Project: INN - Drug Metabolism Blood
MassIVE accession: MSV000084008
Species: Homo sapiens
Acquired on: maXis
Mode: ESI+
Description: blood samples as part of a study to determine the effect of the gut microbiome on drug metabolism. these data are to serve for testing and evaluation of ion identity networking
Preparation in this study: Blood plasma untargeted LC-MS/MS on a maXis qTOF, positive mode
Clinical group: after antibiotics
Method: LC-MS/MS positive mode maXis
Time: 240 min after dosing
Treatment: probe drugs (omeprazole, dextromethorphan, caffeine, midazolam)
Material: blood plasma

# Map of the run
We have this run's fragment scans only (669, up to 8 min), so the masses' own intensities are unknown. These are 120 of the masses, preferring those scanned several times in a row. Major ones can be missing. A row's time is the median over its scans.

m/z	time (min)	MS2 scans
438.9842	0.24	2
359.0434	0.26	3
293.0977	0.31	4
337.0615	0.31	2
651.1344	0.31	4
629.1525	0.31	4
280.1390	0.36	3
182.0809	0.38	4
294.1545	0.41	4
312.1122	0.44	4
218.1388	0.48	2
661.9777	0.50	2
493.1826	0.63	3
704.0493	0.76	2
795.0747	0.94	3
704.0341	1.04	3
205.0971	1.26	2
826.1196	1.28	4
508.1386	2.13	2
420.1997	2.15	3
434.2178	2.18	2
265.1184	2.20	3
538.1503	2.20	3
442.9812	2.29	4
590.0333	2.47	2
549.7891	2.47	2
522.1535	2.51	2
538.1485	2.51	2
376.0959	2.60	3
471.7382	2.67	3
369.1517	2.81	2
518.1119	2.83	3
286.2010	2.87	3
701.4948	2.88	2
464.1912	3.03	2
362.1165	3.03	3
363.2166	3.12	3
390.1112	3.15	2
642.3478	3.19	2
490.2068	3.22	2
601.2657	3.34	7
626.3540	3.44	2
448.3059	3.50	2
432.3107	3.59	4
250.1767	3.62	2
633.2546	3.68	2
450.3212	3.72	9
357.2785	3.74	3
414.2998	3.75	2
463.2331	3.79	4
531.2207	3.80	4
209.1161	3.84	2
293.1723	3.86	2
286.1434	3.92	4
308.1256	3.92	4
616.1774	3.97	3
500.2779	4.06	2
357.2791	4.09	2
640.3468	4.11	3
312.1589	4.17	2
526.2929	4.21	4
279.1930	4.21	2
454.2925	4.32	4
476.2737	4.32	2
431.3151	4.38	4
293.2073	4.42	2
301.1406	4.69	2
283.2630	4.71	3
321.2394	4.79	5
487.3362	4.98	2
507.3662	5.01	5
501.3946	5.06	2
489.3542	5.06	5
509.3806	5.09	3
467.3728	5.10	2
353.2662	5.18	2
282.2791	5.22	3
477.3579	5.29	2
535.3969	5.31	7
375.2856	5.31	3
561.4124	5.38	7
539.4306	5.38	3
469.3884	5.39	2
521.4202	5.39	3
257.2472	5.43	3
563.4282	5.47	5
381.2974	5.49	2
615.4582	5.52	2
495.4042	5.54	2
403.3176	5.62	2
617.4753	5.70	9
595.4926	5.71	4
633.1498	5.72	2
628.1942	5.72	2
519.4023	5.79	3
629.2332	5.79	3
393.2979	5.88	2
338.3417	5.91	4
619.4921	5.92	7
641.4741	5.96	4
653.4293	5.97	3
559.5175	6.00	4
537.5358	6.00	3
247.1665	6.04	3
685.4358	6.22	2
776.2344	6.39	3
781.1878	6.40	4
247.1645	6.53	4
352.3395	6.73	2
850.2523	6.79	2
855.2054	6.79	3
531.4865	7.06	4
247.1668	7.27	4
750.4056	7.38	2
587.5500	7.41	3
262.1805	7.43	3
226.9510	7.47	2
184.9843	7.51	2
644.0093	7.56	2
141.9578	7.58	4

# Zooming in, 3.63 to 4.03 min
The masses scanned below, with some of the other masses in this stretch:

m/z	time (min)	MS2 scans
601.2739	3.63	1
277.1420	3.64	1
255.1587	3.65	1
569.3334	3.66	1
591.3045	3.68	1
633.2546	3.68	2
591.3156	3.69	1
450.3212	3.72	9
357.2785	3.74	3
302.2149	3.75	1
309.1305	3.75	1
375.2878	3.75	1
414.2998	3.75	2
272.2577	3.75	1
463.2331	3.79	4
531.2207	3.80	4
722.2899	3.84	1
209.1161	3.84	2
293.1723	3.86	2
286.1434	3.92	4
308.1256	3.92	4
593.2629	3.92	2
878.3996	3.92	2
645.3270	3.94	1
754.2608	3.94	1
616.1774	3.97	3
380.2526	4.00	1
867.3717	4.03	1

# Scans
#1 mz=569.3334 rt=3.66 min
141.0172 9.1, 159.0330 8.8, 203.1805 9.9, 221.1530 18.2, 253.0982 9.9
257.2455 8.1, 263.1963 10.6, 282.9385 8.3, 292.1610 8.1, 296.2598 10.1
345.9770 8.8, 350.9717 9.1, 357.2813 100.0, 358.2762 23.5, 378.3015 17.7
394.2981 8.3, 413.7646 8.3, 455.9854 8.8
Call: The ion is C30H49O10+. A better scan would help confirm this.

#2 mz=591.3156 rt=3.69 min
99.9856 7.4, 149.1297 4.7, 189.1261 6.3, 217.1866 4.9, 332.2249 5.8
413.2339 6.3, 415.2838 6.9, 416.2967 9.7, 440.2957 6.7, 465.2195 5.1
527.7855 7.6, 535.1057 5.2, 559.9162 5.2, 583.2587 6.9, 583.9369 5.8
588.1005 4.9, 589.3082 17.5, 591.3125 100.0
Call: Ion formula probably C30H48NaO10+. A better scan would help confirm this.

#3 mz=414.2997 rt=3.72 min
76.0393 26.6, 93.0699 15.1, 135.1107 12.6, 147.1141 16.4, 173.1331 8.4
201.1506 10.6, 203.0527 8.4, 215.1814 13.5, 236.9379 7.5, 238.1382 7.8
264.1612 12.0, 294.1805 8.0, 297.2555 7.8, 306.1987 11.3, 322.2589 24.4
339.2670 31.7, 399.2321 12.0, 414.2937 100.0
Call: The ion is C26H40NO3+. A better scan would help confirm this.

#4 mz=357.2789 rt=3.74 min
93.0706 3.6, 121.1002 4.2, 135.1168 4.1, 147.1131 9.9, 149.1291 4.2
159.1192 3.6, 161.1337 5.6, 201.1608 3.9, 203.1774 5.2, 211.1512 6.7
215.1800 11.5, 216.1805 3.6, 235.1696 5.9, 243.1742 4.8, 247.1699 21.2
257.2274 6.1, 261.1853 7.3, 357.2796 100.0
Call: The ion is C24H37O2+. Confidence 0.91. Likely class: Steroids and steroid derivatives.
Fragment ions: 93.0706 = C7H9+; 121.1002 = C9H13+; 135.1168 = C10H15+; 201.1608 = C15H21+; 203.1774 = C15H23+; 215.1800 = C16H23+; 235.1696 = C15H23O2+; 243.1742 = C17H23O+; 247.1699 = C16H23O2+; 257.2274 = C19H29+; 261.1853 = C17H25O2+ (C7H12 lost); 357.2796 = C24H37O2+ (precursor)

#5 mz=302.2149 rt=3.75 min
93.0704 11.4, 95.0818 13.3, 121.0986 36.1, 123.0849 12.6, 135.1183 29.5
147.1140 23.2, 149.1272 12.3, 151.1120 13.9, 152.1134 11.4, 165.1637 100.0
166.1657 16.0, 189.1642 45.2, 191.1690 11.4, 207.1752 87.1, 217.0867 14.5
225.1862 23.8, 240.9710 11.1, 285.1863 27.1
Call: The ion is C16H32NO2S+. A better scan would help confirm this. Confidence 0.95.
Fragment ions: 93.0704 = C7H9+; 151.1120 = C10H15O+; 165.1637 = C12H21+; 207.1752 = C14H23O+; 225.1862 = C14H25O2+ (C2H7NS lost); 285.1863 = C16H29O2S+ (NH3 lost)

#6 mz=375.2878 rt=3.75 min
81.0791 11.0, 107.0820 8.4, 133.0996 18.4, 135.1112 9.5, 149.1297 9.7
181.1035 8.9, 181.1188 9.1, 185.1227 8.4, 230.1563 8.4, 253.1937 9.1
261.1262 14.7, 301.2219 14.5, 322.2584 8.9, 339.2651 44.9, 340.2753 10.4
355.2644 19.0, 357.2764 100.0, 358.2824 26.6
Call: The ion is C24H39O3+. Confidence 0.94.
Fragment ions: 133.0996 = C10H13+; 339.2651 = C24H35O+ (2 H2O lost); 357.2764 = C24H37O2+ (H2O lost)

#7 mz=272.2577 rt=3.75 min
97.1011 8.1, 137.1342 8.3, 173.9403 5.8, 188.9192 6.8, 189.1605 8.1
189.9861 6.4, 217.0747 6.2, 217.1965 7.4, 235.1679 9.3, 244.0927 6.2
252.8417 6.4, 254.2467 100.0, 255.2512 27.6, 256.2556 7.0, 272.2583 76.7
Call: C16H34NO2+; most likely C16H33NO2 as [M+H]+. No structure assigned. Confidence 0.73.
Candidates for C16H33NO2 [M+H]+, with the chance of each: 11% 3-dehydrohexadecasphinganine, CCCCCCCCCCCCCC(=O)C(N)CO; 89% something else
Fragment ions: 97.1011 = C7H13+; 254.2467 = C16H32NO+ (H2O lost); 272.2583 = C16H34NO2+ (precursor)

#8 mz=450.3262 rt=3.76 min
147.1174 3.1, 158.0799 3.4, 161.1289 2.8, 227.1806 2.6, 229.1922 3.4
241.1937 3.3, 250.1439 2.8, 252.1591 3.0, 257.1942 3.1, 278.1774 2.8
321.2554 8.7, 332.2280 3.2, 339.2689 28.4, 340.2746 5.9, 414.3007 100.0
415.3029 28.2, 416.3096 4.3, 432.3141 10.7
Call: [M+H]+ of C26H43NO5: Glycoursodeoxycholic acid, CC(CCC(=O)NCC(=O)O)C1CCC2C3C(O)CC4CC(O)CCC4(C)C3CCC12C, or an isomer much like it. Confidence 0.96. Likely class: Steroids and steroid derivatives.
Fragment ions: 321.2554 = C24H33+; 339.2689 = C24H35O+; 414.3007 = C26H40NO3+ (2 H2O lost)

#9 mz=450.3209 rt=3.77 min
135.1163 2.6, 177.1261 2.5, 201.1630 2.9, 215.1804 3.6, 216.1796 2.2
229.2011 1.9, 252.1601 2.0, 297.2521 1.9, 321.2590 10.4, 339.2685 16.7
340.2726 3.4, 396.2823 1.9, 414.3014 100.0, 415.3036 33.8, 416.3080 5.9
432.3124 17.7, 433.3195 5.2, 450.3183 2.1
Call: [M+H]+ of C26H43NO5: Glycoursodeoxycholic acid, CC(CCC(=O)NCC(=O)O)C1CCC2C3C(O)CC4CC(O)CCC4(C)C3CCC12C, or an isomer much like it. Confidence 0.98. Likely class: Steroids and steroid derivatives.
Fragment ions: 339.2685 = C24H35O+; 414.3014 = C26H40NO3+ (2 H2O lost); 432.3124 = C26H42NO4+ (H2O lost); 450.3183 = C26H44NO5+ (precursor)

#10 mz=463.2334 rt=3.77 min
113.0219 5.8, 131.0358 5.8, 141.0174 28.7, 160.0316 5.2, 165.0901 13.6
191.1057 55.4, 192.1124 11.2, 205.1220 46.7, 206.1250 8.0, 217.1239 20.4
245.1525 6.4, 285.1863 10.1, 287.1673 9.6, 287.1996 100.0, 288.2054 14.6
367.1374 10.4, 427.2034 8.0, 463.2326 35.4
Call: The ion is C25H35O8+. Confidence 0.98.
Fragment ions: 113.0219 = C5H5O3+; 141.0174 = C6H5O4+; 165.0901 = C10H13O2+; 191.1057 = C12H15O2+; 205.1220 = C13H17O2+; 245.1525 = C16H21O2+; 285.1863 = C19H25O2+; 287.1996 = C19H27O2+; 367.1374 = C18H23O8+ (C7H12 lost); 463.2326 = C25H35O8+ (precursor)

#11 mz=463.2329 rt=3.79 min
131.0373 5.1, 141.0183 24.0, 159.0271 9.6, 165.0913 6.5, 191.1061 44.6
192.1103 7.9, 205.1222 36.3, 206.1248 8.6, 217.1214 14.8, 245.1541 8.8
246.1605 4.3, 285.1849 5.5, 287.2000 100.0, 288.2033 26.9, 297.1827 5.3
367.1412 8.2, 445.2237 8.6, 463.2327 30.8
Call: The ion is C25H35O8+. Confidence 0.97.
Fragment ions: 141.0183 = C6H5O4+; 159.0271 = C6H7O5+; 165.0913 = C10H13O2+; 191.1061 = C12H15O2+; 205.1222 = C13H17O2+; 217.1214 = C14H17O2+; 245.1541 = C16H21O2+; 285.1849 = C19H25O2+; 287.2000 = C19H27O2+; 297.1827 = C20H25O2+; 445.2237 = C25H33O7+ (H2O lost); 463.2327 = C25H35O8+ (precursor)

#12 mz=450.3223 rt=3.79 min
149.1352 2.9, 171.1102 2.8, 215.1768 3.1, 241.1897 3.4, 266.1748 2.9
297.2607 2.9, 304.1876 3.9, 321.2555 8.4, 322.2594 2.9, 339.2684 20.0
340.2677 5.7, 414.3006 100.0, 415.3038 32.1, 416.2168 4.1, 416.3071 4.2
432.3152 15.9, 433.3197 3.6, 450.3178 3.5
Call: [M+H]+ of C26H43NO5: Glycoursodeoxycholic acid, CC(CCC(=O)NCC(=O)O)C1CCC2C3C(O)CC4CC(O)CCC4(C)C3CCC12C, or an isomer much like it. Confidence 0.97.
Fragment ions: 321.2555 = C24H33+; 339.2684 = C24H35O+; 414.3006 = C26H40NO3+ (2 H2O lost); 450.3178 = C26H44NO5+ (precursor)

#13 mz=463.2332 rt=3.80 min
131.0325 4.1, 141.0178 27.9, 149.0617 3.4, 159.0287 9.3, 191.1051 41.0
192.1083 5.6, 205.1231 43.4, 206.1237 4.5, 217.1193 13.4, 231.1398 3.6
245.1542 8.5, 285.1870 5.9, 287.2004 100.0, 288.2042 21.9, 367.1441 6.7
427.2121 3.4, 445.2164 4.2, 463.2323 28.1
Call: The ion is C25H35O8+. Confidence 0.97.
Fragment ions: 131.0325 = C5H7O4+; 141.0178 = C6H5O4+; 159.0287 = C6H7O5+; 191.1051 = C12H15O2+; 205.1231 = C13H17O2+; 217.1193 = C14H17O2+; 245.1542 = C16H21O2+; 287.2004 = C19H27O2+; 445.2164 = C25H33O7+ (H2O lost); 463.2323 = C25H35O8+ (precursor)

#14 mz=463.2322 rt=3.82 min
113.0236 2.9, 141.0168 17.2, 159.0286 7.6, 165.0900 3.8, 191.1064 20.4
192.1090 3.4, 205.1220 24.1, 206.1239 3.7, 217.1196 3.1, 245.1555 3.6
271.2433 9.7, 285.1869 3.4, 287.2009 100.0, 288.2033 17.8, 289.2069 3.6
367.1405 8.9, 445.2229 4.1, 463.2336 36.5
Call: The ion is C25H35O8+. Confidence 0.97.
Fragment ions: 141.0168 = C6H5O4+; 159.0286 = C6H7O5+; 191.1064 = C12H15O2+; 205.1220 = C13H17O2+; 271.2433 = C20H31+; 287.2009 = C19H27O2+; 367.1405 = C18H23O8+ (C7H12 lost); 445.2229 = C25H33O7+ (H2O lost); 463.2336 = C25H35O8+ (precursor)

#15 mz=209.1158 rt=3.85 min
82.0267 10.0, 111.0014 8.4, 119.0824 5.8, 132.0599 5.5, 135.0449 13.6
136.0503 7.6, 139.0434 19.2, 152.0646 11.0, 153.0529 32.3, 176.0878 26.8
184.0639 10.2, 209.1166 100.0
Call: The ion is C12H17O3+. A better scan would help confirm this.

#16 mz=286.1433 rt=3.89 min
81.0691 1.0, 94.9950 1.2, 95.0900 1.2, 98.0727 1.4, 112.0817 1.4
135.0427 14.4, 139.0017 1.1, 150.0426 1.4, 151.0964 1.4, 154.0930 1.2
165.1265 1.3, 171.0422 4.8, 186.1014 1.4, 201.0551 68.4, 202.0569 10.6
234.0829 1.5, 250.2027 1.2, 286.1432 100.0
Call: The ion is C17H20NO3+. Confidence 1.00.
Fragment ions: 135.0427 = C8H7O2+; 171.0422 = C11H7O2+; 201.0551 = C12H9O3+ (C5H11N lost); 286.1432 = C17H20NO3+ (precursor)

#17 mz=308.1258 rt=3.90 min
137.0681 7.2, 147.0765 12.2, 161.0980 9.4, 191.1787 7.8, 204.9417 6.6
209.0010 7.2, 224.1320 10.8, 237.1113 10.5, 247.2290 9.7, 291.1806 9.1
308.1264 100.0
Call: The ion is C17H19NNaO3+. This ion alone may not settle the call.

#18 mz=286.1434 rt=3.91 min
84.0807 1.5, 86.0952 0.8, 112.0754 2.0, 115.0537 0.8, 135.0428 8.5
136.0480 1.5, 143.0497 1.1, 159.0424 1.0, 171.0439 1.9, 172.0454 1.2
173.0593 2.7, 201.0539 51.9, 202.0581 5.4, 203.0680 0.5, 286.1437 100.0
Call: Neutral formula C17H19NO3 ([M+H]+); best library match Piperine, SMILES O=C(C=CC=Cc1ccc2c(c1)OCO2)N1CCCCC1. (Alkaloids and derivatives).
Fragment ions: 84.0807 = C5H10N+ tetrahydropyridinium (piperidine type); 86.0952 = C5H12N+ from *N1CCCCC1; 112.0754 = C6H10NO+ from *C(=O)N1CCCCC1; 115.0537 = C9H7+; 135.0428 = C8H7O2+; 143.0497 = C10H7O+; 159.0424 = C10H7O2+; 171.0439 = C11H7O2+; 173.0593 = C11H9O2+ from *C=CC=Cc1ccc2c(c1)OCO2; 201.0539 = C12H9O3+ from *C(=O)C=CC=Cc1ccc2c(c1)OCO2; 286.1437 = C17H20NO3+ (precursor)

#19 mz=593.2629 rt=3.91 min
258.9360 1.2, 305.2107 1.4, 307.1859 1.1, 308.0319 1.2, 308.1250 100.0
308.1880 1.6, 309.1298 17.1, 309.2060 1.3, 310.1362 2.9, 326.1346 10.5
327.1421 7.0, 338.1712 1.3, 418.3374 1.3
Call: Comes out with scan 18, and together they fit one molecule, C17H19NO3, as [M+H]+ there and [2M+Na]+ here. The ion is then C34H38N2NaO6+.

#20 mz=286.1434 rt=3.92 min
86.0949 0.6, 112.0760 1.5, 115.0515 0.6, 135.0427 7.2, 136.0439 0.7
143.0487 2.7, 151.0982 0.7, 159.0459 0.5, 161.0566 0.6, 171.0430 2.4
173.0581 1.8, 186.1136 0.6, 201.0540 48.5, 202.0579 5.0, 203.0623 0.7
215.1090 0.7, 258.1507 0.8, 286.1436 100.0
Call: C17H19NO3, seen as [M+H]+. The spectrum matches Piperine, O=C(C=CC=Cc1ccc2c(c1)OCO2)N1CCCCC1 (MSI level 2).
Fragment ions: 86.0949 = C5H12N+ from *N1CCCCC1; 112.0760 = C6H10NO+ from *C(=O)N1CCCCC1; 135.0427 = C8H7O2+; 143.0487 = C10H7O+; 171.0430 = C11H7O2+; 173.0581 = C11H9O2+ from *C=CC=Cc1ccc2c(c1)OCO2; 201.0540 = C12H9O3+ from *C(=O)C=CC=Cc1ccc2c(c1)OCO2; 286.1436 = C17H20NO3+ (precursor)

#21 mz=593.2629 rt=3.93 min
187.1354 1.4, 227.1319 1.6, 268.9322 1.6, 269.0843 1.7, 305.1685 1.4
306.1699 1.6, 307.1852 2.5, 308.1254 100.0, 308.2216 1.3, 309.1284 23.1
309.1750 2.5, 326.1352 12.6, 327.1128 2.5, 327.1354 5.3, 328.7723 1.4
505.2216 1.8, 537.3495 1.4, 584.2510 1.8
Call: Comes out with scan 18, and together they fit one molecule, C17H19NO3, as [M+H]+ there and [2M+Na]+ here. The ion is then C34H38N2NaO6+.

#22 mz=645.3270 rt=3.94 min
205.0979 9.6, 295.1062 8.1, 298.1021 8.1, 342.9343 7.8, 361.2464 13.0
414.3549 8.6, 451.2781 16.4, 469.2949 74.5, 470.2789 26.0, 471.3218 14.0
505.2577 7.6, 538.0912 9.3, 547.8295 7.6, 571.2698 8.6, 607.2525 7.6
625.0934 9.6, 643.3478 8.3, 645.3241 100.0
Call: Ion formula probably C33H50NaO11+. A better scan would help confirm this. Confidence 0.81.

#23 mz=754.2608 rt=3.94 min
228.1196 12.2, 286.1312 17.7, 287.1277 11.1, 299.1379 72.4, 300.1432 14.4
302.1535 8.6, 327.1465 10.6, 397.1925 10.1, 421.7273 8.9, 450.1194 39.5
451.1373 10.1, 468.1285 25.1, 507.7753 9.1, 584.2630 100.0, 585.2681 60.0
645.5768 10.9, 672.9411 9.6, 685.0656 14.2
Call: Formula candidates: C27H48NO23+, score 0.20; C34H44NO18+, score 0.08. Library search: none.

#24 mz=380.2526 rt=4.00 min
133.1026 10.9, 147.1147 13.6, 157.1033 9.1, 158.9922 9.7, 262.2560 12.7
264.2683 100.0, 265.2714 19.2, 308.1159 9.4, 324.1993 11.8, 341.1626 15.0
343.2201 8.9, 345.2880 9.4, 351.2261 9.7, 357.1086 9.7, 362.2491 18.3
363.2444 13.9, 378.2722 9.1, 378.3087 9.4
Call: Ion formula probably C18H39NO5P+.

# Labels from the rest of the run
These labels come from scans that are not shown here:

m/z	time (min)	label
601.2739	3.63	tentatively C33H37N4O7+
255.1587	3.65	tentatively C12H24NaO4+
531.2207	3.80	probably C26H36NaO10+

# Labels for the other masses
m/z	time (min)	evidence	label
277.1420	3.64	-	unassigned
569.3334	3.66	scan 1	probably C30H49O10+
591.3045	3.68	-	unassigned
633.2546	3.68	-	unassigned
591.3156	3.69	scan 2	tentatively C30H48NaO10+
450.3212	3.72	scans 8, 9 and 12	Glycoursodeoxycholic acid or an isomer, C26H43NO5 [M+H]+
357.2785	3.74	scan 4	C24H37O2+
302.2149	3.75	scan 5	probably C16H32NO2S+
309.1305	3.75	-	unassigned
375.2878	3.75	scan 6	C24H39O3+
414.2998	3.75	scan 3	probably C26H40NO3+
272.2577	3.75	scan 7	probably C16H33NO2 [M+H]+
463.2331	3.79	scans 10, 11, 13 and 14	C25H35O8+
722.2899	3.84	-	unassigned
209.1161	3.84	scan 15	probably C12H17O3+
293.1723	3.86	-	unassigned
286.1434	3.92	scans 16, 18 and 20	putatively Piperine, C17H19NO3 [M+H]+
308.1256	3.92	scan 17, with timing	probably [M+Na]+ of the molecule that gives 286.1434 (putatively Piperine)
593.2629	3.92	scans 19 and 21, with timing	probably [2M+Na]+ of the molecule that gives 286.1434 (putatively Piperine)
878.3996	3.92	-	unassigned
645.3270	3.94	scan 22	tentatively C33H50NaO11+
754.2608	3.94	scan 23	unassigned
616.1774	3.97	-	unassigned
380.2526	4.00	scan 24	tentatively C18H39NO5P+
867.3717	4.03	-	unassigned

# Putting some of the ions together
- At 3.92 min, 3 masses probably come from one molecule, putatively Piperine (C17H19NO3): 286.1434 [M+H]+, 308.1256 [M+Na]+ and 593.2629 [2M+Na]+.